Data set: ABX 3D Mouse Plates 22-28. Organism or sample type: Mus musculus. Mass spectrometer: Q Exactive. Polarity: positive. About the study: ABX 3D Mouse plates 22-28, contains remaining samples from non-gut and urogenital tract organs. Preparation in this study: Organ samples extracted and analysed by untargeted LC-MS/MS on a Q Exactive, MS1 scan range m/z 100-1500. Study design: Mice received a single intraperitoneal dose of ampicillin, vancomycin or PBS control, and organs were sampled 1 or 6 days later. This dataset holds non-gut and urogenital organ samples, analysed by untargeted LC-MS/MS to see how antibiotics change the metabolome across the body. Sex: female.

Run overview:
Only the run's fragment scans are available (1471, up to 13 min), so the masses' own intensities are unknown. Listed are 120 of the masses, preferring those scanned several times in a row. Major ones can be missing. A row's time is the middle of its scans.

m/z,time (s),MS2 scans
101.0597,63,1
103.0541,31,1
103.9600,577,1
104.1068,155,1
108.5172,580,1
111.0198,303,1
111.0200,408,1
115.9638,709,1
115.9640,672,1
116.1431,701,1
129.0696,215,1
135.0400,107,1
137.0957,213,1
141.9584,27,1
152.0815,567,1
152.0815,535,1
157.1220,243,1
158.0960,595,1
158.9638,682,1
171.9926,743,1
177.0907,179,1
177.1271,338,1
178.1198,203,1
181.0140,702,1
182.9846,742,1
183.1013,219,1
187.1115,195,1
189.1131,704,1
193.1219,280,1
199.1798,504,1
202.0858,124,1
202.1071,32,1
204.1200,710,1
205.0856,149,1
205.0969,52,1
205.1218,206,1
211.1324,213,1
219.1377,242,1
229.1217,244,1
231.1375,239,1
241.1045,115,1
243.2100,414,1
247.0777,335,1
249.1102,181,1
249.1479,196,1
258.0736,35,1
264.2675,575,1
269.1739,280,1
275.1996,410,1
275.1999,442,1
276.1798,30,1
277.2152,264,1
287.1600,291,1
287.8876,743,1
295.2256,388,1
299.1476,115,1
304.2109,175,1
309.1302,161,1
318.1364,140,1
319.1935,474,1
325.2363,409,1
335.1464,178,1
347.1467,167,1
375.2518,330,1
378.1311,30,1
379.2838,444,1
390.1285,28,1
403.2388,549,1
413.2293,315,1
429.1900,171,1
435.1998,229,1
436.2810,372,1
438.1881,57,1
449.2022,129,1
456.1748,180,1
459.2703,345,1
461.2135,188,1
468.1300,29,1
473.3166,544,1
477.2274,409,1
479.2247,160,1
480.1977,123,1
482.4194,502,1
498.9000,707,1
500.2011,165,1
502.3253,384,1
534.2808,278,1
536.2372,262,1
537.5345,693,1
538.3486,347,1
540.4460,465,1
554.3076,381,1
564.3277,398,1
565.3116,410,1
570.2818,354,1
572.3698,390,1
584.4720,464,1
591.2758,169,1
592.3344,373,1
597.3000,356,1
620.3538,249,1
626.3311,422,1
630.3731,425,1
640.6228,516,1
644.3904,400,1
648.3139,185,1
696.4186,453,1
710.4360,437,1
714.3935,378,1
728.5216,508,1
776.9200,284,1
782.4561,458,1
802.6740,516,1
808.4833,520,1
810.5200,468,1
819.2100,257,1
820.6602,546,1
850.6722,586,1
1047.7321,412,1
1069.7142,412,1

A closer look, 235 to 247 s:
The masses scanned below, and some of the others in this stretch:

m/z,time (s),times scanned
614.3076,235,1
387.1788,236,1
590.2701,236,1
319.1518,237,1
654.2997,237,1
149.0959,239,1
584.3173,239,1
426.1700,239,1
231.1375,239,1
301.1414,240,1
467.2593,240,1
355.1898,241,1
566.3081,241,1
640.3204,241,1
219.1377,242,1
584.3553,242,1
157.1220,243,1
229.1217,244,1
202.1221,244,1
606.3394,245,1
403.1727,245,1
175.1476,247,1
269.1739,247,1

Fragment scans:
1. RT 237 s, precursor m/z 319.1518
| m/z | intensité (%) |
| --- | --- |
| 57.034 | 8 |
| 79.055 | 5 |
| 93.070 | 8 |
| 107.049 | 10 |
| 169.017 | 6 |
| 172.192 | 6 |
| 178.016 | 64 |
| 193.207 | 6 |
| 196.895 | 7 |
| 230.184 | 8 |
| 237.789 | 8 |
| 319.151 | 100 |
Small ions: 107.049 C7H7O+, 93.070 C7H9+, 57.034 C3H5O+.

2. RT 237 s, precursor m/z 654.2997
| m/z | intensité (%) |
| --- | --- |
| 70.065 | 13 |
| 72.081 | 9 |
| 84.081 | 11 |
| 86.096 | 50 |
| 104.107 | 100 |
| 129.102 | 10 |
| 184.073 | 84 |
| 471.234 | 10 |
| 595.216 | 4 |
Ranked ion formulas (unconfirmed): C34H44N3O10+ 0.08. Small ions: 129.102 C6H13N2O+, 104.107 C5H14NO+, 86.096 C5H12N+, 84.081 C5H10N+, 72.081 C4H10N+, 70.065 C4H8N+. Often a marker: 104.107 (choline); isomers are possible.

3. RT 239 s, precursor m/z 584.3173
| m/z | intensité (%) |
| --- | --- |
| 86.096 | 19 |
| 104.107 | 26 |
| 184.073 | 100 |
Tentative composition C26H51NO11P+. Another ion of the same compound would help confirm this. Estimated probability 0.69.
Fragment ions: m/z 86.096 C5H12N+ | m/z 104.107 C5H14NO+ | m/z 184.073 C5H15NO4P+

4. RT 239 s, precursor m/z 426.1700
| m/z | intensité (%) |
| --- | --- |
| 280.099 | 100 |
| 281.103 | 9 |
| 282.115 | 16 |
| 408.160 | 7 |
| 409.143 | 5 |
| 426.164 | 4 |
Tentative composition C19H28N3O6S+. Estimated probability 0.58.
Chance of each structure for C19H27N3O6S [M+H]+: NC(CCC(=O)NC(CSCCCc1ccccc1)C(=O)NCC(=O)O)C(=O)O (0.18) | not listed (0.82)
Fragment ions: m/z 280.099 C14H18NO3S+ (loss of C5H10N2O3) | m/z 282.115 C14H20NO3S+ (loss of C5H8N2O3) | m/z 408.160 C19H26N3O5S+ (loss of H2O) | m/z 409.143 C19H25N2O6S+ (loss of NH3) | m/z 426.164 C19H28N3O6S+ (precursor)

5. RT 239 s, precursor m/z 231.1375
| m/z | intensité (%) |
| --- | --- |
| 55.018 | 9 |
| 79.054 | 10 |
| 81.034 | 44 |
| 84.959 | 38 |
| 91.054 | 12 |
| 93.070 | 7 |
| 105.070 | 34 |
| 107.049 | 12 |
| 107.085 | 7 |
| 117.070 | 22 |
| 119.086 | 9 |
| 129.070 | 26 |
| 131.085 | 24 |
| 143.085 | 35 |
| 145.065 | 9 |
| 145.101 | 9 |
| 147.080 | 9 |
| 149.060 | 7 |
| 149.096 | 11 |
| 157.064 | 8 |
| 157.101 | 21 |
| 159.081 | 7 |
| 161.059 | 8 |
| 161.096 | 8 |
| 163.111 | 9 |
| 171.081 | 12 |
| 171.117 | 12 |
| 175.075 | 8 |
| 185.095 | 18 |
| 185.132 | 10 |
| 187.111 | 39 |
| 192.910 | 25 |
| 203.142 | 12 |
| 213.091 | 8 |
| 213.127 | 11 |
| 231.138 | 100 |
Ion formula C15H19O2+; adduct and structure open. Estimated probability 0.99.
Fragment ions: m/z 55.018 C3H3O+ (loss of C12H16O) | m/z 79.054 C6H7+ (loss of C9H12O2) | m/z 81.034 C5H5O+ (loss of C10H14O) | m/z 91.054 C7H7+ (loss of C8H12O2) | m/z 93.070 C7H9+ (loss of C8H10O2) | m/z 105.070 C8H9+ (loss of C7H10O2) | m/z 107.049 C7H7O+ (loss of C8H12O) | m/z 107.085 C8H11+ (loss of C7H8O2) | m/z 117.070 C9H9+ (loss of C6H10O2) | m/z 119.086 C9H11+ (loss of C6H8O2) | m/z 129.070 C10H9+ (loss of C5H10O2) | m/z 131.085 C10H11+ (loss of C5H8O2) | m/z 143.085 C11H11+ (loss of C4H8O2) | m/z 145.065 C10H9O+ (loss of C5H10O) | m/z 145.101 C11H13+ (loss of C4H6O2) | m/z 147.080 C10H11O+ (loss of C5H8O) | m/z 149.060 C9H9O2+ (loss of C6H10) | m/z 149.096 C10H13O+ (loss of C5H6O) | m/z 157.064 C11H9O+ (loss of C4H10O) | m/z 157.101 C12H13+ (loss of C3H6O2) | m/z 159.081 C11H11O+ (loss of C4H8O) | m/z 161.059 C10H9O2+ (loss of C5H10) | m/z 161.096 C11H13O+ (loss of C4H6O) | m/z 163.111 C11H15O+ (loss of C4H4O) | m/z 171.081 C12H11O+ (loss of C3H8O) | m/z 171.117 C13H15+ (loss of C2H4O2) | m/z 175.075 C11H11O2+ (loss of C4H8) | m/z 185.095 C13H13O+ (loss of C2H6O) | m/z 185.132 C14H17+ (loss of CH2O2) | m/z 187.111 C13H15O+ (loss of C2H4O) | m/z 203.142 C14H19O+ (loss of CO) | m/z 213.127 C15H17O+ (loss of H2O) | m/z 231.138 C15H19O2+ (precursor)

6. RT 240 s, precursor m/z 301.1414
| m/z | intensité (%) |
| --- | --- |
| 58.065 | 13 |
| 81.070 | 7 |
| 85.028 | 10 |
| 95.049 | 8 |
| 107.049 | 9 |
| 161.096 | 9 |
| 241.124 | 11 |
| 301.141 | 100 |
Tentative composition C16H22NaO4+. This scan alone may not settle the call. Estimated probability 0.74.
Fragment ions: m/z 81.070 C6H9+ | m/z 85.028 C4H5O2+ | m/z 95.049 C6H7O+ | m/z 107.049 C7H7O+ (loss of C9H15NaO3) | m/z 161.096 C11H13O+ (loss of C5H9NaO3) | m/z 301.141 C16H22NaO4+ (precursor)

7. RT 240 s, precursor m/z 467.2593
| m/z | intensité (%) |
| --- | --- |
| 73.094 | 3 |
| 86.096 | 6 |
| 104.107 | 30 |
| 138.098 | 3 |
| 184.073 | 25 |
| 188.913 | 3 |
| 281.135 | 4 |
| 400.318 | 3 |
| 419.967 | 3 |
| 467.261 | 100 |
Small ions: 104.107 C5H14NO+, 86.096 C5H12N+. Often a marker: 104.107 (choline); isomers are possible.

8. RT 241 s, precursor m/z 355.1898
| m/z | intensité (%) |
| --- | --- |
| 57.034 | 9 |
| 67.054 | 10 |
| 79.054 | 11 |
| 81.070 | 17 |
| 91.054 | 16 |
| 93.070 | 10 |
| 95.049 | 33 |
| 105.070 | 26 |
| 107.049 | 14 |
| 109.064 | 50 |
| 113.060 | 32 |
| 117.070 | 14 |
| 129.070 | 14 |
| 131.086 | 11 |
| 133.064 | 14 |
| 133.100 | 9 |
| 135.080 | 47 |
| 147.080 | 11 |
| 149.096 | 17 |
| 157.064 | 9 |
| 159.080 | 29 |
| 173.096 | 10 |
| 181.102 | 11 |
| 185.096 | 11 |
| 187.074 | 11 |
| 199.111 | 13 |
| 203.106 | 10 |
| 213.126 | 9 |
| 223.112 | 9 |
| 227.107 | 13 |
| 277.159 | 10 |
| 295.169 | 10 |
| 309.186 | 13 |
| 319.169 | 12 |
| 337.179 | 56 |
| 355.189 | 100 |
Ion formula C22H27O4+; adduct and structure open. Estimated probability 1.00.
Fragment ions: m/z 57.034 C3H5O+ | m/z 67.054 C5H7+ | m/z 79.054 C6H7+ | m/z 81.070 C6H9+ | m/z 91.054 C7H7+ | m/z 93.070 C7H9+ | m/z 95.049 C6H7O+ | m/z 105.070 C8H9+ | m/z 107.049 C7H7O+ | m/z 109.064 C7H9O+ | m/z 113.060 C6H9O2+ | m/z 117.070 C9H9+ | m/z 129.070 C10H9+ | m/z 131.086 C10H11+ | m/z 133.064 C9H9O+ | m/z 133.100 C10H13+ | m/z 135.080 C9H11O+ | m/z 147.080 C10H11O+ | m/z 149.096 C10H13O+ | m/z 157.064 C11H9O+ (loss of C11H18O3) | m/z 159.080 C11H11O+ (loss of C11H16O3) | m/z 173.096 C12H13O+ (loss of C10H14O3) | m/z 181.102 C14H13+ (loss of C8H14O4) | m/z 185.096 C13H13O+ (loss of C9H14O3) | m/z 199.111 C14H15O+ (loss of C8H12O3) | m/z 203.106 C13H15O2+ (loss of C9H12O2) | m/z 213.126 C15H17O+ (loss of C7H10O3) | m/z 223.112 C16H15O+ (loss of C6H12O3) | m/z 227.107 C15H15O2+ (loss of C7H12O2) | m/z 277.159 C20H21O+ (loss of C2H6O3) | m/z 295.169 C20H23O2+ (loss of C2H4O2) | m/z 319.169 C22H23O2+ (loss of 2 H2O) | m/z 337.179 C22H25O3+ (loss of H2O) | m/z 355.189 C22H27O4+ (precursor)

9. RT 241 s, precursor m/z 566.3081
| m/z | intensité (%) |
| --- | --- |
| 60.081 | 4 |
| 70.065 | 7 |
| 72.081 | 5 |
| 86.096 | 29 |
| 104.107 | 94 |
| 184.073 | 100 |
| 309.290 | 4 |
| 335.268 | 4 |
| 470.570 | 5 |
C26H49NO10P+; most likely C26H48NO10P as [M+H]+. No structure assigned. Estimated probability 0.84.
Chance of each structure for C26H48NO10P [M+H]+: CCCCCC(O)C=CC1C(O)CC(O)C1CC=CCC(=O)OC(CO)COP(=O)([O-])OCC[N+](C)(C)C (in silico) (0.21) | not listed (0.79)
Fragment ions: m/z 60.081 C3H10N+ | m/z 70.065 C4H8N+ | m/z 72.081 C4H10N+ | m/z 86.096 C5H12N+ | m/z 104.107 C5H14NO+ | m/z 184.073 C5H15NO4P+

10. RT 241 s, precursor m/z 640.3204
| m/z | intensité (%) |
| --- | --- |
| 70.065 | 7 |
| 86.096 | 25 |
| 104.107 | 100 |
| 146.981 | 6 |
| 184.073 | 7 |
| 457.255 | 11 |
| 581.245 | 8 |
Tentatively the lipid PC 22:4;O2 (C30H52NO10P, [M+Na]+). This scan alone may not settle the call. Estimated probability 0.69.
Fragment ions: m/z 70.065 C4H8N+ | m/z 86.096 C5H12N+ | m/z 104.107 C5H14NO+ | m/z 146.981 C2H5NaO4P+ | m/z 581.245 C27H43NaO10P+ (loss of C3H9N)

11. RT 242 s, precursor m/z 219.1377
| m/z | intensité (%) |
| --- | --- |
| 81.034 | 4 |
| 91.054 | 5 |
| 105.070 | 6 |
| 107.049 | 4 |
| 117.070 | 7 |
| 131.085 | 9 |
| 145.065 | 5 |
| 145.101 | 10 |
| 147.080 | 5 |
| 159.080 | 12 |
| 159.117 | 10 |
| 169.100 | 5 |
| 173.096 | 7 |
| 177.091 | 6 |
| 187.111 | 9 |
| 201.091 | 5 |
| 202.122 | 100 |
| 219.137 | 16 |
Tentative composition C14H19O2+. Some main peaks are unassigned, so the spectrum may be mixed.

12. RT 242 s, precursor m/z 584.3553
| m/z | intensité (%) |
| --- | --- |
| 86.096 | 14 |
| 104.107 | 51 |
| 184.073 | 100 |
Ranked ion formulas (unconfirmed): C32H51NNaO7+ 0.17. Small ions: 104.107 C5H14NO+, 86.096 C5H12N+. Often a marker: 104.107 (choline); isomers are possible.

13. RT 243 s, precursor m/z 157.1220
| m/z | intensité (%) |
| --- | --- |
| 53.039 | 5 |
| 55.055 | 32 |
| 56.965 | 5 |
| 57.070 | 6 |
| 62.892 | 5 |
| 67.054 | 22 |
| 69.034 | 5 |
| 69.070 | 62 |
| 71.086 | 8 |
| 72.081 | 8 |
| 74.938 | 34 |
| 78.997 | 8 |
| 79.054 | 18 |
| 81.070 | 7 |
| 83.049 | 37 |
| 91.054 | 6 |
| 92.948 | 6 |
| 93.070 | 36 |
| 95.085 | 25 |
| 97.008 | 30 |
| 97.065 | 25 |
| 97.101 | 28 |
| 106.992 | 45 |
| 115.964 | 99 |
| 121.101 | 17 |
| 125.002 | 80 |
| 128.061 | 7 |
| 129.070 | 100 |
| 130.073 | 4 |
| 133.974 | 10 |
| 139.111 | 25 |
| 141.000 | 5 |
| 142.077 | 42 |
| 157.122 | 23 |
C9H17O2+; most likely C9H16O2 as [M+H]+. No structure assigned.

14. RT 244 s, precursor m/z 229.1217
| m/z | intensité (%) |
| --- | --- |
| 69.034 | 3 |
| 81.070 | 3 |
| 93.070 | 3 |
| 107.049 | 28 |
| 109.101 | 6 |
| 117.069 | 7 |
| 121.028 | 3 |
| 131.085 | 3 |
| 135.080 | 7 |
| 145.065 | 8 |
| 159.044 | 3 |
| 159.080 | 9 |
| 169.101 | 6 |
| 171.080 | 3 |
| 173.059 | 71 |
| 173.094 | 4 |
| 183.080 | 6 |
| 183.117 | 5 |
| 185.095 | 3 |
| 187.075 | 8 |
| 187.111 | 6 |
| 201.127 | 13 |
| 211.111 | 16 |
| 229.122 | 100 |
Ion formula C15H17O2+; adduct and structure open. Estimated probability 1.00.
Fragment ions: m/z 69.034 C4H5O+ (loss of C11H12O) | m/z 81.070 C6H9+ (loss of C9H8O2) | m/z 93.070 C7H9+ (loss of C8H8O2) | m/z 107.049 C7H7O+ (loss of C8H10O) | m/z 109.101 C8H13+ (loss of C7H4O2) | m/z 117.069 C9H9+ (loss of C6H8O2) | m/z 121.028 C7H5O2+ (loss of C8H12) | m/z 131.085 C10H11+ (loss of C5H6O2) | m/z 135.080 C9H11O+ (loss of C6H6O) | m/z 145.065 C10H9O+ (loss of C5H8O) | m/z 159.044 C10H7O2+ (loss of C5H10) | m/z 159.080 C11H11O+ (loss of C4H6O) | m/z 169.101 C13H13+ (loss of C2H4O2) | m/z 171.080 C12H11O+ (loss of C3H6O) | m/z 173.059 C11H9O2+ (loss of C4H8) | m/z 183.080 C13H11O+ (loss of C2H6O) | m/z 183.117 C14H15+ (loss of CH2O2) | m/z 185.095 C13H13O+ (loss of C2H4O) | m/z 187.075 C12H11O2+ (loss of C3H6) | m/z 187.111 C13H15O+ (loss of C2H2O) | m/z 201.127 C14H17O+ (loss of CO) | m/z 211.111 C15H15O+ (loss of H2O) | m/z 229.122 C15H17O2+ (precursor)

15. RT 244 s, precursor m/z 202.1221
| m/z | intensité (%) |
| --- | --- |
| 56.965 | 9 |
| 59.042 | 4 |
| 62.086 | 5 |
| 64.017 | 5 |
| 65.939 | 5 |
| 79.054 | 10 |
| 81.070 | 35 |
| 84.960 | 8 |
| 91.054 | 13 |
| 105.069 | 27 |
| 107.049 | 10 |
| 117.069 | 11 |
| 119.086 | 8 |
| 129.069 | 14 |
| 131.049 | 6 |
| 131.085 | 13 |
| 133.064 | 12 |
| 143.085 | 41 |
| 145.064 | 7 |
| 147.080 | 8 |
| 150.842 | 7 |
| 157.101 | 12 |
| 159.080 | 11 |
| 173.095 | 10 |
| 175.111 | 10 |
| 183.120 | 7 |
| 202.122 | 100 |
Ion formula C13H16NO+; adduct and structure open. Estimated probability 0.95.
Fragment ions: m/z 79.054 C6H7+ (loss of C7H9NO) | m/z 81.070 C6H9+ (loss of C7H7NO) | m/z 91.054 C7H7+ (loss of C6H9NO) | m/z 105.069 C8H9+ (loss of C5H7NO) | m/z 107.049 C7H7O+ (loss of C6H9N) | m/z 117.069 C9H9+ (loss of C4H7NO) | m/z 119.086 C9H11+ (loss of C4H5NO) | m/z 129.069 C10H9+ (loss of C3H7NO) | m/z 131.049 C9H7O+ (loss of C4H9N) | m/z 131.085 C10H11+ (loss of C3H5NO) | m/z 133.064 C9H9O+ (loss of C4H7N) | m/z 143.085 C11H11+ (loss of C2H5NO) | m/z 145.064 C10H9O+ (loss of C3H7N) | m/z 147.080 C10H11O+ (loss of C3H5N) | m/z 157.101 C12H13+ (loss of CH3NO) | m/z 159.080 C11H11O+ (loss of C2H5N) | m/z 173.095 C12H13O+ (loss of CH3N) | m/z 175.111 C12H15O+ (loss of HCN) | m/z 202.122 C13H16NO+ (precursor)

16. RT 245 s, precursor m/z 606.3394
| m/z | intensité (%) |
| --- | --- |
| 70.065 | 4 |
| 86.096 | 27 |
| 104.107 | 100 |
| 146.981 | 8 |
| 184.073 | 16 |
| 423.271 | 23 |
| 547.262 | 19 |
Small ions: 104.107 C5H14NO+, 86.096 C5H12N+. Often a marker: 104.107 (choline); isomers are possible.

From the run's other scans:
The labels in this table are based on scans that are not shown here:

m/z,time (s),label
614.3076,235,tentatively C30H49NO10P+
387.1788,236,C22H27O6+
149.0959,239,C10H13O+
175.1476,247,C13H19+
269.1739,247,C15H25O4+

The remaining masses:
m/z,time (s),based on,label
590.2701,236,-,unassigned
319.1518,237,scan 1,unassigned
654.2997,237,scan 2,unassigned
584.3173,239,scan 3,tentatively C26H51NO11P+
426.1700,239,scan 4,tentatively C19H28N3O6S+
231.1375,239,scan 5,C15H19O2+
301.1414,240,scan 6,tentatively C16H22NaO4+
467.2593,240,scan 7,unassigned
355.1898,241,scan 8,C22H27O4+
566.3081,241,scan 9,probably C26H48NO10P [M+H]+
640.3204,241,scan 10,"tentatively PC 22:4;O2, C30H52NO10P [M+Na]+"
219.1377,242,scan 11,tentatively C14H19O2+ (the spectrum may be mixed)
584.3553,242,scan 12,unassigned
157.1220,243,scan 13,probably C9H16O2 [M+H]+
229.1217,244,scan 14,C15H17O2+
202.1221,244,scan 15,C13H16NO+
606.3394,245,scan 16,unassigned
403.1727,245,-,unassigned